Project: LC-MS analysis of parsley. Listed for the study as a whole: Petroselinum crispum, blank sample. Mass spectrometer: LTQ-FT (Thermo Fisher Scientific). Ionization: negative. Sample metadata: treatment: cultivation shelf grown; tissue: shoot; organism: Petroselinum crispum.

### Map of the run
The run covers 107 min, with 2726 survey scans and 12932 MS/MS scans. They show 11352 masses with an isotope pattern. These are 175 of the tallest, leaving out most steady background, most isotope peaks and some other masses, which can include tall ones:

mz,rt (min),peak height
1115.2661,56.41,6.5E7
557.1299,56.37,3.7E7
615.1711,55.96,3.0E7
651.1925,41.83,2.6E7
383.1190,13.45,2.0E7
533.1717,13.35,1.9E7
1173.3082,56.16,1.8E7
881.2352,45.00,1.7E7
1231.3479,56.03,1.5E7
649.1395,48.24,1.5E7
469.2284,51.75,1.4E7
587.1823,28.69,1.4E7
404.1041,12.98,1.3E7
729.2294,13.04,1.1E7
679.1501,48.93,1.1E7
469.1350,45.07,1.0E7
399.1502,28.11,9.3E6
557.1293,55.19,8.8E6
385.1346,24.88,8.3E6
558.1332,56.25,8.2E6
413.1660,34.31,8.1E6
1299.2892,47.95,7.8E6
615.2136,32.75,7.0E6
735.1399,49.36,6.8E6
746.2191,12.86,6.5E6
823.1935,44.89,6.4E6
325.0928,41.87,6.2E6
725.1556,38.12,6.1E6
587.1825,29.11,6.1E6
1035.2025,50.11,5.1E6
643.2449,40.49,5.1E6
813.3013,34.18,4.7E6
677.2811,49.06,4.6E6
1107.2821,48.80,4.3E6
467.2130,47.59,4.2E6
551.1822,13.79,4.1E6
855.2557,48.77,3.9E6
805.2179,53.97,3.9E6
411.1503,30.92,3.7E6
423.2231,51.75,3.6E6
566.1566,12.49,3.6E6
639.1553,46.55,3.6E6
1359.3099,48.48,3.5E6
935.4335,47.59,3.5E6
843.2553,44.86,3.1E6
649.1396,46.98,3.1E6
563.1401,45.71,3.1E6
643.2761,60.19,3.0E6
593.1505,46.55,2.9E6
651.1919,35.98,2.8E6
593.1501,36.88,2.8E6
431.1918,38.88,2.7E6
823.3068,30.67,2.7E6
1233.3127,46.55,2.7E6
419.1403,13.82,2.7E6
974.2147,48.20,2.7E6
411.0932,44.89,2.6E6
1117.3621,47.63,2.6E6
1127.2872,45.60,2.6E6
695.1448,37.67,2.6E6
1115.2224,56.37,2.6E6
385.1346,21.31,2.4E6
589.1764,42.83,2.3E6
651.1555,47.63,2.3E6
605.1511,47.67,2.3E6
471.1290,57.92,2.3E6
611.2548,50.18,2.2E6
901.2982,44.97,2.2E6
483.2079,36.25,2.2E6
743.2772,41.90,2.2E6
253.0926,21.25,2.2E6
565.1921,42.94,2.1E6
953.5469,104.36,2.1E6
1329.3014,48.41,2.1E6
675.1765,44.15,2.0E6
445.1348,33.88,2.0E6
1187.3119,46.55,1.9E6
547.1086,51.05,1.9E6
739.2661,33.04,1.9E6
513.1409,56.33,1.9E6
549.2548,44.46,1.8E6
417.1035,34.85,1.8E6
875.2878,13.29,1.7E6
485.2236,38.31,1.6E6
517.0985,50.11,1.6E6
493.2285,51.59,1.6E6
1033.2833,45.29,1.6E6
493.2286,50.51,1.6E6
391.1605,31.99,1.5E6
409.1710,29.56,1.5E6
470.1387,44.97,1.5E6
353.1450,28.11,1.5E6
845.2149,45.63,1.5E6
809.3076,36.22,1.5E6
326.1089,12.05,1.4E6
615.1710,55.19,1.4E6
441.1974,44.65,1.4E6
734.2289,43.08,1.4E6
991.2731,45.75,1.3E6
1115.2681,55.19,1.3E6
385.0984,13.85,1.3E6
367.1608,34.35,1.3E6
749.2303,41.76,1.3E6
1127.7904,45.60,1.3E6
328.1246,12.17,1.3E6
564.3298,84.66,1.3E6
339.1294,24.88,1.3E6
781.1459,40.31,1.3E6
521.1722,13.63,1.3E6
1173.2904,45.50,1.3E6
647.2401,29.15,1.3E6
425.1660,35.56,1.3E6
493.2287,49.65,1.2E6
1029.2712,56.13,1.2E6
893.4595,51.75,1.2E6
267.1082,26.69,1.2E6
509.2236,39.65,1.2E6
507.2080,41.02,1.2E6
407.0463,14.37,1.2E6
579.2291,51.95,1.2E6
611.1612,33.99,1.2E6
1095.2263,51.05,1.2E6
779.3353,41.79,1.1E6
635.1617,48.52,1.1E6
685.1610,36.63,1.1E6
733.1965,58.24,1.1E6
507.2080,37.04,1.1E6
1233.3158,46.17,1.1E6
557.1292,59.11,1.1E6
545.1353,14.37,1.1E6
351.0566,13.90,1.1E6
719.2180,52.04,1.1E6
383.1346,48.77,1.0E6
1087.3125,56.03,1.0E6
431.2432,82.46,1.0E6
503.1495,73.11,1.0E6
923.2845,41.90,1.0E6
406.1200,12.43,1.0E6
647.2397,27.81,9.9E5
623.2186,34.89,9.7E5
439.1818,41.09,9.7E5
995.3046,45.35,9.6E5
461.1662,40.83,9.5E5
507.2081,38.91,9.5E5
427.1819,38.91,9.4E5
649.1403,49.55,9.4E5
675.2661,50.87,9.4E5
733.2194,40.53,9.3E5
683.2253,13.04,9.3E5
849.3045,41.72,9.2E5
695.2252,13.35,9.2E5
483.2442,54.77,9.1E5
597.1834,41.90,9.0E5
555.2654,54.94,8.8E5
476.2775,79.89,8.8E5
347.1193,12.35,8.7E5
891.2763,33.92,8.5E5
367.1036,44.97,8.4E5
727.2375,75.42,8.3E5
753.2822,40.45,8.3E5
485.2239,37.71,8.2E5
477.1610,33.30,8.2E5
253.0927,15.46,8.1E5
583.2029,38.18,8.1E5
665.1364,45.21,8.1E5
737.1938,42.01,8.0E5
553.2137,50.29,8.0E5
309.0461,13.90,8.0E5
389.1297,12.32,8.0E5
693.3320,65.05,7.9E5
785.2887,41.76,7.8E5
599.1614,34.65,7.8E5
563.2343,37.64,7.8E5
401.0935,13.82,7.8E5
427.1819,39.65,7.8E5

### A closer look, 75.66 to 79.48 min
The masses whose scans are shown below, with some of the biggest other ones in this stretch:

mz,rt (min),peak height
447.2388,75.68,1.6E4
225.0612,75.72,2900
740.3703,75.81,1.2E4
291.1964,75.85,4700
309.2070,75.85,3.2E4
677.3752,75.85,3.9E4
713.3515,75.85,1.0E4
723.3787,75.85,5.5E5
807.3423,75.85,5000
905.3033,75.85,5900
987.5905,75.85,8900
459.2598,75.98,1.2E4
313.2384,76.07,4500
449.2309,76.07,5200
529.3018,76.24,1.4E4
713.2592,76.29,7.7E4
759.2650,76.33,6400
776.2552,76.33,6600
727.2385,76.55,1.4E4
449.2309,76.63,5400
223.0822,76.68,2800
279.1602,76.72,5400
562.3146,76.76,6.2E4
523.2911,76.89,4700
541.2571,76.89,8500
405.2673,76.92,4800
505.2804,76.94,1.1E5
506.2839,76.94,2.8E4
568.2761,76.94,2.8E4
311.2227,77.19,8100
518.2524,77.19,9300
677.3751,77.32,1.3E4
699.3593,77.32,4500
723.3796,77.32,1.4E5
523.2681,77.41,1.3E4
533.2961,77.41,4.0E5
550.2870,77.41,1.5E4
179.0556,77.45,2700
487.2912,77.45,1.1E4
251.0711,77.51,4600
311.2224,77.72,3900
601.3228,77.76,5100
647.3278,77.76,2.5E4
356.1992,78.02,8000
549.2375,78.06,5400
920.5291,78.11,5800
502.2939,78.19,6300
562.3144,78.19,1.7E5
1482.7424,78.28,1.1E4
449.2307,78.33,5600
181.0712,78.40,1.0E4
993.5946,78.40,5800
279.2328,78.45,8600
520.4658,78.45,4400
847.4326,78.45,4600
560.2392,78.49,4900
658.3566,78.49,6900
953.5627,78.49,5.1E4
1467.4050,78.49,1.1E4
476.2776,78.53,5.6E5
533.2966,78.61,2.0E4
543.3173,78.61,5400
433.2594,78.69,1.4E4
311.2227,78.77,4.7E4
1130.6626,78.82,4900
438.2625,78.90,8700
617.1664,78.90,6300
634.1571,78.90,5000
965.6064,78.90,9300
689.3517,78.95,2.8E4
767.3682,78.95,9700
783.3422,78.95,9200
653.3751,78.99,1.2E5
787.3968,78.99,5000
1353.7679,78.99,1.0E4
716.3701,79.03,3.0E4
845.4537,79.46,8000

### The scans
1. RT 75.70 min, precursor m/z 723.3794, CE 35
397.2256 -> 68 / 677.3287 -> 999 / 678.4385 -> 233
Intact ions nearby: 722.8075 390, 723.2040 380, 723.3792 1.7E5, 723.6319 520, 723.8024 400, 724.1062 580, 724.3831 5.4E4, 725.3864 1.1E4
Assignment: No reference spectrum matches. Candidate ion formulas, none certain: C47H51N2O5- 0.19.

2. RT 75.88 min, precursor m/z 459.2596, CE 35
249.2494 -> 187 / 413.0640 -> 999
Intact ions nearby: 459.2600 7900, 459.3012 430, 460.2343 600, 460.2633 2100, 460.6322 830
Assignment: Best ion formula, uncertain: C23H39O9-. Some main peaks are unassigned, so the spectrum may be mixed.

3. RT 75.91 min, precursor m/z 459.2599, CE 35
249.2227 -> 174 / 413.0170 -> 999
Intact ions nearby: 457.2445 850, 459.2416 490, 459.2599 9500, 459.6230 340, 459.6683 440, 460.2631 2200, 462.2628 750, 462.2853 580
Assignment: Best ion formula, uncertain: C23H39O9-. Some main peaks are unassigned, so the spectrum may be mixed.

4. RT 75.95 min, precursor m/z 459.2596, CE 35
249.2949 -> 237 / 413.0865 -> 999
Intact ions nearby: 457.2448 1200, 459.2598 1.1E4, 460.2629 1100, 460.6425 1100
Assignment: Best ion formula, uncertain: C23H39O9-. Some main peaks are unassigned, so the spectrum may be mixed.

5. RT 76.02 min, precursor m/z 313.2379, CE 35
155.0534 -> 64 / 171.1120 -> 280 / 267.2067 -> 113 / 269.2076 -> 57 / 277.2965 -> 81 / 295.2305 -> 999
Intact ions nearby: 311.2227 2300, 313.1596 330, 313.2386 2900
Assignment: Best ion formula, uncertain: C18H33O4-.

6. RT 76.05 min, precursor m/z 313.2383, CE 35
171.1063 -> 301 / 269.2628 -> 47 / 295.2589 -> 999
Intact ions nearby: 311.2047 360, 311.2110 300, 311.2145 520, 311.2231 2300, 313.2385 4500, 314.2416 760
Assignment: Best ion formula, uncertain: C18H33O4-. Some main peaks are unassigned, so the spectrum may be mixed.

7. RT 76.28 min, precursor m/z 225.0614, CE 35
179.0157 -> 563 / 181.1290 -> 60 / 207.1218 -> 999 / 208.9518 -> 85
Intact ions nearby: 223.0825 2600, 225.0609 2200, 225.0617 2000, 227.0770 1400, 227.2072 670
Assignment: Best ion formula, uncertain: C7H13O8-. Some main peaks are unassigned, so the spectrum may be mixed.

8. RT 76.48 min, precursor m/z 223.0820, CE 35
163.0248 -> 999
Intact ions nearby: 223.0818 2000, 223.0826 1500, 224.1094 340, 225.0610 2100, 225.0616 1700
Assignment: Best ion formula, uncertain: C8H15O7-.
Fragment ions: 163.0248 C5H7O6- loss of C3H8O

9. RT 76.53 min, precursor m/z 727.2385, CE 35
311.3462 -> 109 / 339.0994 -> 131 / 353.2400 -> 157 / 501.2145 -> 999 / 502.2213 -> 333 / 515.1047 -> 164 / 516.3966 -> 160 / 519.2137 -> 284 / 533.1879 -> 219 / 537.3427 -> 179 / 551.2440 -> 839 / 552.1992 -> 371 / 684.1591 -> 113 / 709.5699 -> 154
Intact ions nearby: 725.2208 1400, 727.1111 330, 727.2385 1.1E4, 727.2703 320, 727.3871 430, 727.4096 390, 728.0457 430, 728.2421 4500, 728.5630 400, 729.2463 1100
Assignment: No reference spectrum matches. Candidate ion formulas, none certain: C33H44O16P- 0.57. The first would be C33H45O16P as [M-H]-. Under C33H44O16P-: assigned product ions: 551.2440 C28H40O9P-, 519.2137 C27H36O8P-, 501.2145 C27H33O9-, 339.0994 C16H20O6P-.

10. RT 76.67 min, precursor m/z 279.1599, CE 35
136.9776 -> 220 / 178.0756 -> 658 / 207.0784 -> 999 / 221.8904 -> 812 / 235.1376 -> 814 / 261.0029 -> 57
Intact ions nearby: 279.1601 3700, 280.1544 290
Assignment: Best ion formula, uncertain: C16H23O4-. Some main peaks are unassigned, so the spectrum may be mixed.

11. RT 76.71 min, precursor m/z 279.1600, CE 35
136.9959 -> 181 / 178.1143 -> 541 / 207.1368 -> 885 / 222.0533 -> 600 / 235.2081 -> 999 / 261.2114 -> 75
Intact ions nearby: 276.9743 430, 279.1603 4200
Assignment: Best ion formula, uncertain: C16H23O4-. Some main peaks are unassigned, so the spectrum may be mixed.

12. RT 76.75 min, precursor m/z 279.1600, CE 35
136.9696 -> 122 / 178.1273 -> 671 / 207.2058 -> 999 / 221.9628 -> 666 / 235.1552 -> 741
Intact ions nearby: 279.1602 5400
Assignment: Best ion formula, uncertain: C16H23O4-. Some main peaks are unassigned, so the spectrum may be mixed.

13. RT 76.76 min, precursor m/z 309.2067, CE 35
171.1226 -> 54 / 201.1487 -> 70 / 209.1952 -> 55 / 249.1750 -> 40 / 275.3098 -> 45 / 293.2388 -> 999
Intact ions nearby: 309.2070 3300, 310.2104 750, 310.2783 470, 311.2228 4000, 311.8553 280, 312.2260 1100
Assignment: Best ion formula, uncertain: C18H29O4-. Some main peaks are unassigned, so the spectrum may be mixed.

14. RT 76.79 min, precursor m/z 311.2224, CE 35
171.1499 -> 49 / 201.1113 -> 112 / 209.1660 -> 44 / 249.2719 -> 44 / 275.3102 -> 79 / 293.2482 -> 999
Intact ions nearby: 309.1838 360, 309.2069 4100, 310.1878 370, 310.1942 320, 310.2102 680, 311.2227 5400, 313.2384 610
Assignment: Best ion formula, uncertain: C18H31O4-. Some main peaks are unassigned, so the spectrum may be mixed.

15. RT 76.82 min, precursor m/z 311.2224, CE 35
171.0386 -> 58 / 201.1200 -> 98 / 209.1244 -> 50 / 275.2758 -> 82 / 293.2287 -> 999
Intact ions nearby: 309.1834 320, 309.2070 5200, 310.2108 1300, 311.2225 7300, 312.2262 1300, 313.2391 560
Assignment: Best ion formula, uncertain: C18H31O4-. A better scan would help confirm this. Some main peaks are unassigned, so the spectrum may be mixed.

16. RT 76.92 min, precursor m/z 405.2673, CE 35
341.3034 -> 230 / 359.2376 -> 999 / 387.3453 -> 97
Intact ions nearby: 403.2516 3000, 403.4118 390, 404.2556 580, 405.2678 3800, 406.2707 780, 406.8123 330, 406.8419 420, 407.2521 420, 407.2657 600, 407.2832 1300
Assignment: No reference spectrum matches. Candidate ion formulas, none certain: C24H38ClN2O- 0.11.

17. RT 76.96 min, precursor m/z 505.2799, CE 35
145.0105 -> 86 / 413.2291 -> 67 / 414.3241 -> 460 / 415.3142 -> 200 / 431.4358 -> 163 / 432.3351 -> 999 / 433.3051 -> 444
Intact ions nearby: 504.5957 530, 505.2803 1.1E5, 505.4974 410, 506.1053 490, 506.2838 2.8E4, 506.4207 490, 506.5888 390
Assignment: Composition C28H41O8-; not identified further. A better scan would help confirm this. Some main peaks are unassigned, so the spectrum may be mixed.

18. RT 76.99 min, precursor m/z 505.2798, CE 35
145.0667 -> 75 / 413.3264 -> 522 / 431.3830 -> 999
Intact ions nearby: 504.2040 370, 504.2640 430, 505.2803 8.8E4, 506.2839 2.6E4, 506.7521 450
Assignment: Composition C28H41O8-; not identified further. A better scan would help confirm this. Some main peaks are unassigned, so the spectrum may be mixed.

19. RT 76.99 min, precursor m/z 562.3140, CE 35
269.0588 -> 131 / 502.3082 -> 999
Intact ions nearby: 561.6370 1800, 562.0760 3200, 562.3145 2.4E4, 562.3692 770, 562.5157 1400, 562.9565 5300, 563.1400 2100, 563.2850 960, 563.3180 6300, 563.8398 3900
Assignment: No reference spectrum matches. Candidate ion formulas, none certain: C27H49NO9P- 0.67. The first would be C27H50NO9P as [M-H]-.

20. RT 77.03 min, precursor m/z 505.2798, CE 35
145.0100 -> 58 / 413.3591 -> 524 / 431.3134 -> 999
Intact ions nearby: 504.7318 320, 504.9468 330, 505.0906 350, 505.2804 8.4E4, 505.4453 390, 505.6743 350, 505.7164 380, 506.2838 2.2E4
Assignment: Composition C28H41O8-; not identified further. A better scan would help confirm this. Some main peaks are unassigned, so the spectrum may be mixed.

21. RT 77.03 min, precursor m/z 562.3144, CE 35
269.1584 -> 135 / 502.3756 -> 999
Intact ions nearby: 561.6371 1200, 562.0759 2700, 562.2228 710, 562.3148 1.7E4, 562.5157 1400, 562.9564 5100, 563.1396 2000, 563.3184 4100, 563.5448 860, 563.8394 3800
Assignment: Best ion formula, uncertain: C27H49NO9P-. Another ion of the same compound would help confirm this. Some main peaks are unassigned, so the spectrum may be mixed.

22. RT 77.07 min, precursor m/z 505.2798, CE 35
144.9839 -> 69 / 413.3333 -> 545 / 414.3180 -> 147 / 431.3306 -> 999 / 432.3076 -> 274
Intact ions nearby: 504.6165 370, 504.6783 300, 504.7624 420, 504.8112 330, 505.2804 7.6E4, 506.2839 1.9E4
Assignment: Composition C28H41O8-; not identified further. A better scan would help confirm this. Some main peaks are unassigned, so the spectrum may be mixed.

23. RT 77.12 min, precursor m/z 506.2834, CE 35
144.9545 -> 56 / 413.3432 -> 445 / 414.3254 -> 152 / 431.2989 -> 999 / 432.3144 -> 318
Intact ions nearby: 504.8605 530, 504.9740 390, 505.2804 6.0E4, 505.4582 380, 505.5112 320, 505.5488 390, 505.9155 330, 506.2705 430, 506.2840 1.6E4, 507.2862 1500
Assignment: Composition C28H41O8-; not identified further. The selected precursor is its M+1 isotope peak.

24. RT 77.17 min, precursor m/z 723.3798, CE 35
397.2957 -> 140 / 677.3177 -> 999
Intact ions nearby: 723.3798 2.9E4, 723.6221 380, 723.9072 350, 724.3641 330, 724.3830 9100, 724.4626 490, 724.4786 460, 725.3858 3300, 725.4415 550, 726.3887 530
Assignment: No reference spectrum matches. Candidate ion formulas, none certain: C47H51N2O5- 0.36.

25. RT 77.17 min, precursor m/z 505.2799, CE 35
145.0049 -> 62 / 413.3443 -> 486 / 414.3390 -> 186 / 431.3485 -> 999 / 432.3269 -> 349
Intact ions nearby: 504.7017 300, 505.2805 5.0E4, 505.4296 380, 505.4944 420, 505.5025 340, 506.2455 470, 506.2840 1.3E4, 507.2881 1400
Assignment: Composition C28H41O8-; not identified further. A better scan would help confirm this. Some main peaks are unassigned, so the spectrum may be mixed.

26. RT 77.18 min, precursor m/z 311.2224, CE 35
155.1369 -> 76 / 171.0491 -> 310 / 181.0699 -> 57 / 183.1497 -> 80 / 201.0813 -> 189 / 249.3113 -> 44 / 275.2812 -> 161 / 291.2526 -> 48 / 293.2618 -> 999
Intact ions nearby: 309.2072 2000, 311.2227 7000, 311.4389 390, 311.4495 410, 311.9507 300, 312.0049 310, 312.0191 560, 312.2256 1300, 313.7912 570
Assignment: Best ion formula, uncertain: C18H31O4-. Some main peaks are unassigned, so the spectrum may be mixed.

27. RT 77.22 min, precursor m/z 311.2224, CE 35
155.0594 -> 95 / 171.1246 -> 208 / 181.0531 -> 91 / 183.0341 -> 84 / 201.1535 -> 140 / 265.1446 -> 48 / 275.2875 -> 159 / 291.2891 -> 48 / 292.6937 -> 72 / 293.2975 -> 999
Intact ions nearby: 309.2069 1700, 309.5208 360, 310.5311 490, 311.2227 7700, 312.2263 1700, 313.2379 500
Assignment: Best ion formula, uncertain: C18H31O4-. A better scan would help confirm this. Some main peaks are unassigned, so the spectrum may be mixed.

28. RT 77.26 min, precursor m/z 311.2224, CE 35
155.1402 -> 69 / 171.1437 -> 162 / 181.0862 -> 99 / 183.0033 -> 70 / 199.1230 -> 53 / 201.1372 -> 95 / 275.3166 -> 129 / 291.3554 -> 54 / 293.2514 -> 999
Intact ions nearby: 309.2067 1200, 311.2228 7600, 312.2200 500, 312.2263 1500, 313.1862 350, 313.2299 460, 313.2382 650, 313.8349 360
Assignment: Best ion formula, uncertain: C18H31O4-. A better scan would help confirm this. Some main peaks are unassigned, so the spectrum may be mixed.

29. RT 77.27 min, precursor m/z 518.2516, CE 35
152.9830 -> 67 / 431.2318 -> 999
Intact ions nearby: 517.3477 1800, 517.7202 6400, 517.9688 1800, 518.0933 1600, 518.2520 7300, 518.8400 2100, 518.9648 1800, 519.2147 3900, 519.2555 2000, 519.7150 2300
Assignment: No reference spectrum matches. Candidate ion formulas, none certain: C24H41NO9P- 0.81. The first would be C24H42NO9P as [M-H]-. The spectrum may be mixed.

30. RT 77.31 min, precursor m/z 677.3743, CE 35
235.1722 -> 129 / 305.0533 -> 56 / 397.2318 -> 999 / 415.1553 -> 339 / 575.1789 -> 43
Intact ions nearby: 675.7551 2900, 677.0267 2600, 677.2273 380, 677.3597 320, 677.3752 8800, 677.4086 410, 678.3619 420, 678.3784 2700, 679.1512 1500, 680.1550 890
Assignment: C36H47F2N8O3- fits the precursor's mass; [M-H]- of C36H48F2N8O3. Structure not assigned.
Fragment ions: 415.1553 C22H18FN7O-• | 397.2318 C21H31F2N2O3- | 235.1722 C12H24FO3-

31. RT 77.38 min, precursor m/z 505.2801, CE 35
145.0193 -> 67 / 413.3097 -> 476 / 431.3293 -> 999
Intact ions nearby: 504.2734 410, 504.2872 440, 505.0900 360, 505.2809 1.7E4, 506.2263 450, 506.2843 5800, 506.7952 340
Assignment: Composition C28H41O8-; not identified further. A better scan would help confirm this. Some main peaks are unassigned, so the spectrum may be mixed.

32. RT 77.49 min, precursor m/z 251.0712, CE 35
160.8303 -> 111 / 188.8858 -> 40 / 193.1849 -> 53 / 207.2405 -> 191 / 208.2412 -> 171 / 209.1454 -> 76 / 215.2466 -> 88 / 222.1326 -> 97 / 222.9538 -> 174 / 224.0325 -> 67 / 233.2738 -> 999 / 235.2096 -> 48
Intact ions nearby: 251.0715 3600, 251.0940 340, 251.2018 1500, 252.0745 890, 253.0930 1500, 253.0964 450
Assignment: Composition C16H11O3-; not identified further. A better scan would help confirm this. Some main peaks are unassigned, so the spectrum may be mixed.

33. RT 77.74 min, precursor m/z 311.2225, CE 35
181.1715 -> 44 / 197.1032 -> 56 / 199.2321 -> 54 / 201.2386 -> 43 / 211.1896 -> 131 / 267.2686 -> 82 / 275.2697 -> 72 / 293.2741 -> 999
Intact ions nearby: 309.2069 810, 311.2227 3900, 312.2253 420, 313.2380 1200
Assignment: Best ion formula, uncertain: C18H31O4-. Some main peaks are unassigned, so the spectrum may be mixed.

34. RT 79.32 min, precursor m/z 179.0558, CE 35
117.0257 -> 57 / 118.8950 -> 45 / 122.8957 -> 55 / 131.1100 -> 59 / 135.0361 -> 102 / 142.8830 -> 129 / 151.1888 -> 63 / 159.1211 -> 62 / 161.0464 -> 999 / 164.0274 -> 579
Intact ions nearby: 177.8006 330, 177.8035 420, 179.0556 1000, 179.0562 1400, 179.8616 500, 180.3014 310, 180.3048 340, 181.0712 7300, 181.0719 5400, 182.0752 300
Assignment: C6H11O6-; most likely C6H12O6 as [M-H]-. No structure assigned.
Chance of each structure for C6H12O6 [M-H]-: 3-deoxy-arabino-hexonic acid, O=C(O)C(O)CC(O)C(O)CO (20%) | 1,3-Dihydroxyacetone dimer, OCC1(O)COC(O)(CO)CO1 (4%) | not listed (76%)
Fragment ions: 161.0464 C6H9O5- loss of H2O

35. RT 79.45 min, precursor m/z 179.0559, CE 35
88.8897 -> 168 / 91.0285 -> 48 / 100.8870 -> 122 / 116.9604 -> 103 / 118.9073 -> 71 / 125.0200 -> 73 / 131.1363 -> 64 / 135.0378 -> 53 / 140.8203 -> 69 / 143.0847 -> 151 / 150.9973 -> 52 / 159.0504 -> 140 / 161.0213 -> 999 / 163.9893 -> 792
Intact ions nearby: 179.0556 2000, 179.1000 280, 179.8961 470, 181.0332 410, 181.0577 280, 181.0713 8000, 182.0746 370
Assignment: Composition C6H11O6-; not identified further. A better scan would help confirm this. Some main peaks are unassigned, so the spectrum may be mixed.

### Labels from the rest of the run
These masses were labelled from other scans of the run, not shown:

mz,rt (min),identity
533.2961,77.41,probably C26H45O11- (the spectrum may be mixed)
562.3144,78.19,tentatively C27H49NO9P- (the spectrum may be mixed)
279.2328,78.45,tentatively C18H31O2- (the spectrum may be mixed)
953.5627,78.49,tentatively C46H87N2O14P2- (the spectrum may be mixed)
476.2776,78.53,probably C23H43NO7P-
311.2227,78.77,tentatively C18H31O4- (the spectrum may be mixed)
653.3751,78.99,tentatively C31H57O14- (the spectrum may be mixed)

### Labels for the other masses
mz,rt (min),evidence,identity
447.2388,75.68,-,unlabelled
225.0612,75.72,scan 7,tentatively C7H13O8- (the spectrum may be mixed)
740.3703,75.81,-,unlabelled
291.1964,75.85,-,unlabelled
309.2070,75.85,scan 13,tentatively C18H29O4- (the spectrum may be mixed)
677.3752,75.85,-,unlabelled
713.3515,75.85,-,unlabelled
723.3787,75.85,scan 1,unlabelled
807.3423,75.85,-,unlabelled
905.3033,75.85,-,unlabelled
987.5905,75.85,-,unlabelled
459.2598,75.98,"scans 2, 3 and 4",tentatively C23H39O9- (the spectrum may be mixed)
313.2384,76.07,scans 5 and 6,tentatively C18H33O4-
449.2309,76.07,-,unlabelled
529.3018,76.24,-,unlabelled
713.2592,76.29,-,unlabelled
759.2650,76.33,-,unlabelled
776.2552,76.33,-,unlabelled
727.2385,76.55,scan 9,unlabelled
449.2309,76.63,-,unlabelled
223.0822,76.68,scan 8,tentatively C8H15O7-
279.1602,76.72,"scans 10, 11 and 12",tentatively C16H23O4- (the spectrum may be mixed)
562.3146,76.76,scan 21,tentatively C27H49NO9P- (the spectrum may be mixed)
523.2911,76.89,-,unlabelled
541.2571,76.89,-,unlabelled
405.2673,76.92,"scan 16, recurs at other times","unlabelled (perhaps background, or a peak's tail)"
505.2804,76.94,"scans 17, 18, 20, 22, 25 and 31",probably C28H41O8- (the spectrum may be mixed)
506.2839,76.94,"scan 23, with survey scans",probably an isotope peak of 505.2804
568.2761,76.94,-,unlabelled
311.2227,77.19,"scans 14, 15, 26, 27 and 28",tentatively C18H31O4- (the spectrum may be mixed)
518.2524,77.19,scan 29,unlabelled
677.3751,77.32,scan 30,probably C36H48F2N8O3 [M-H]-
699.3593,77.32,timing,probably [M+Na-2H]- of the molecule that gives 677.3751 (C36H48F2N8O3)
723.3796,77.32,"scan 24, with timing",probably [M+HCOO]- of the molecule that gives 677.3751 (C36H48F2N8O3)
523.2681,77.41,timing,probably [M+Cl]- of the molecule that gives 533.2961 (C25H44O9)
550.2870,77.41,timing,probably [M+NO3]- of the molecule that gives 533.2961 (C25H44O9)
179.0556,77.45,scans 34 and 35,probably C6H12O6 [M-H]-
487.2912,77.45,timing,probably [M-H]- of the molecule that gives 533.2961 (C25H44O9)
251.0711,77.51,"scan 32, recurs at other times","probably C16H11O3- (the spectrum may be mixed) (perhaps background, or a peak's tail)"
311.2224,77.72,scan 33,tentatively C18H31O4- (the spectrum may be mixed)
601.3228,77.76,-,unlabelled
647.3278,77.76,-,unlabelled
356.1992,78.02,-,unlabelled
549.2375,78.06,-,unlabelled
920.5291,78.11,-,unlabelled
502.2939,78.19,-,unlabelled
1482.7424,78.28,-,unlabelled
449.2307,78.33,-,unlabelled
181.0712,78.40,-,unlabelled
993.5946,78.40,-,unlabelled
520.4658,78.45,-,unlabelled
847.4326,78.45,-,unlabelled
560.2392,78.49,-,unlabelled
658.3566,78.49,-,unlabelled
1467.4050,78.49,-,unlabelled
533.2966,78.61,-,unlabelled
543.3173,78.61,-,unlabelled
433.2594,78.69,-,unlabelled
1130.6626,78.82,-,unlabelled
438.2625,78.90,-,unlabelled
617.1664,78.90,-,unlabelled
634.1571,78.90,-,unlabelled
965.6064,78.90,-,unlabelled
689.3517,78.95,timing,probably [M+Cl]- of the molecule that gives 653.3751 (tentatively C31H58O14)
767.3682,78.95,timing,probably [M+CF3COO]- of the molecule that gives 653.3751 (tentatively C31H58O14)
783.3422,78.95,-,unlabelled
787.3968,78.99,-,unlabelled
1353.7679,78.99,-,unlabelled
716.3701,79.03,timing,probably [M+NO3]- of the molecule that gives 653.3751 (tentatively C31H58O14)
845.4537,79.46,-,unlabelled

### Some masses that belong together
- At 77.32 min, 3 masses probably come from one molecule, C36H48F2N8O3: 677.3751 [M-H]-, 723.3796 [M+HCOO]- and 699.3593 [M+Na-2H]-.
- At 77.41 min, 4 masses probably come from one molecule, C25H44O9: 533.2961 [M+HCOO]-, 487.2912 [M-H]-, 523.2681 [M+Cl]- and 550.2870 [M+NO3]-.
- At 78.99 min, 4 masses probably come from one molecule, C31H58O14: 653.3751 [M-H]-, 689.3517 [M+Cl]-, 716.3701 [M+NO3]- and 767.3682 [M+CF3COO]-.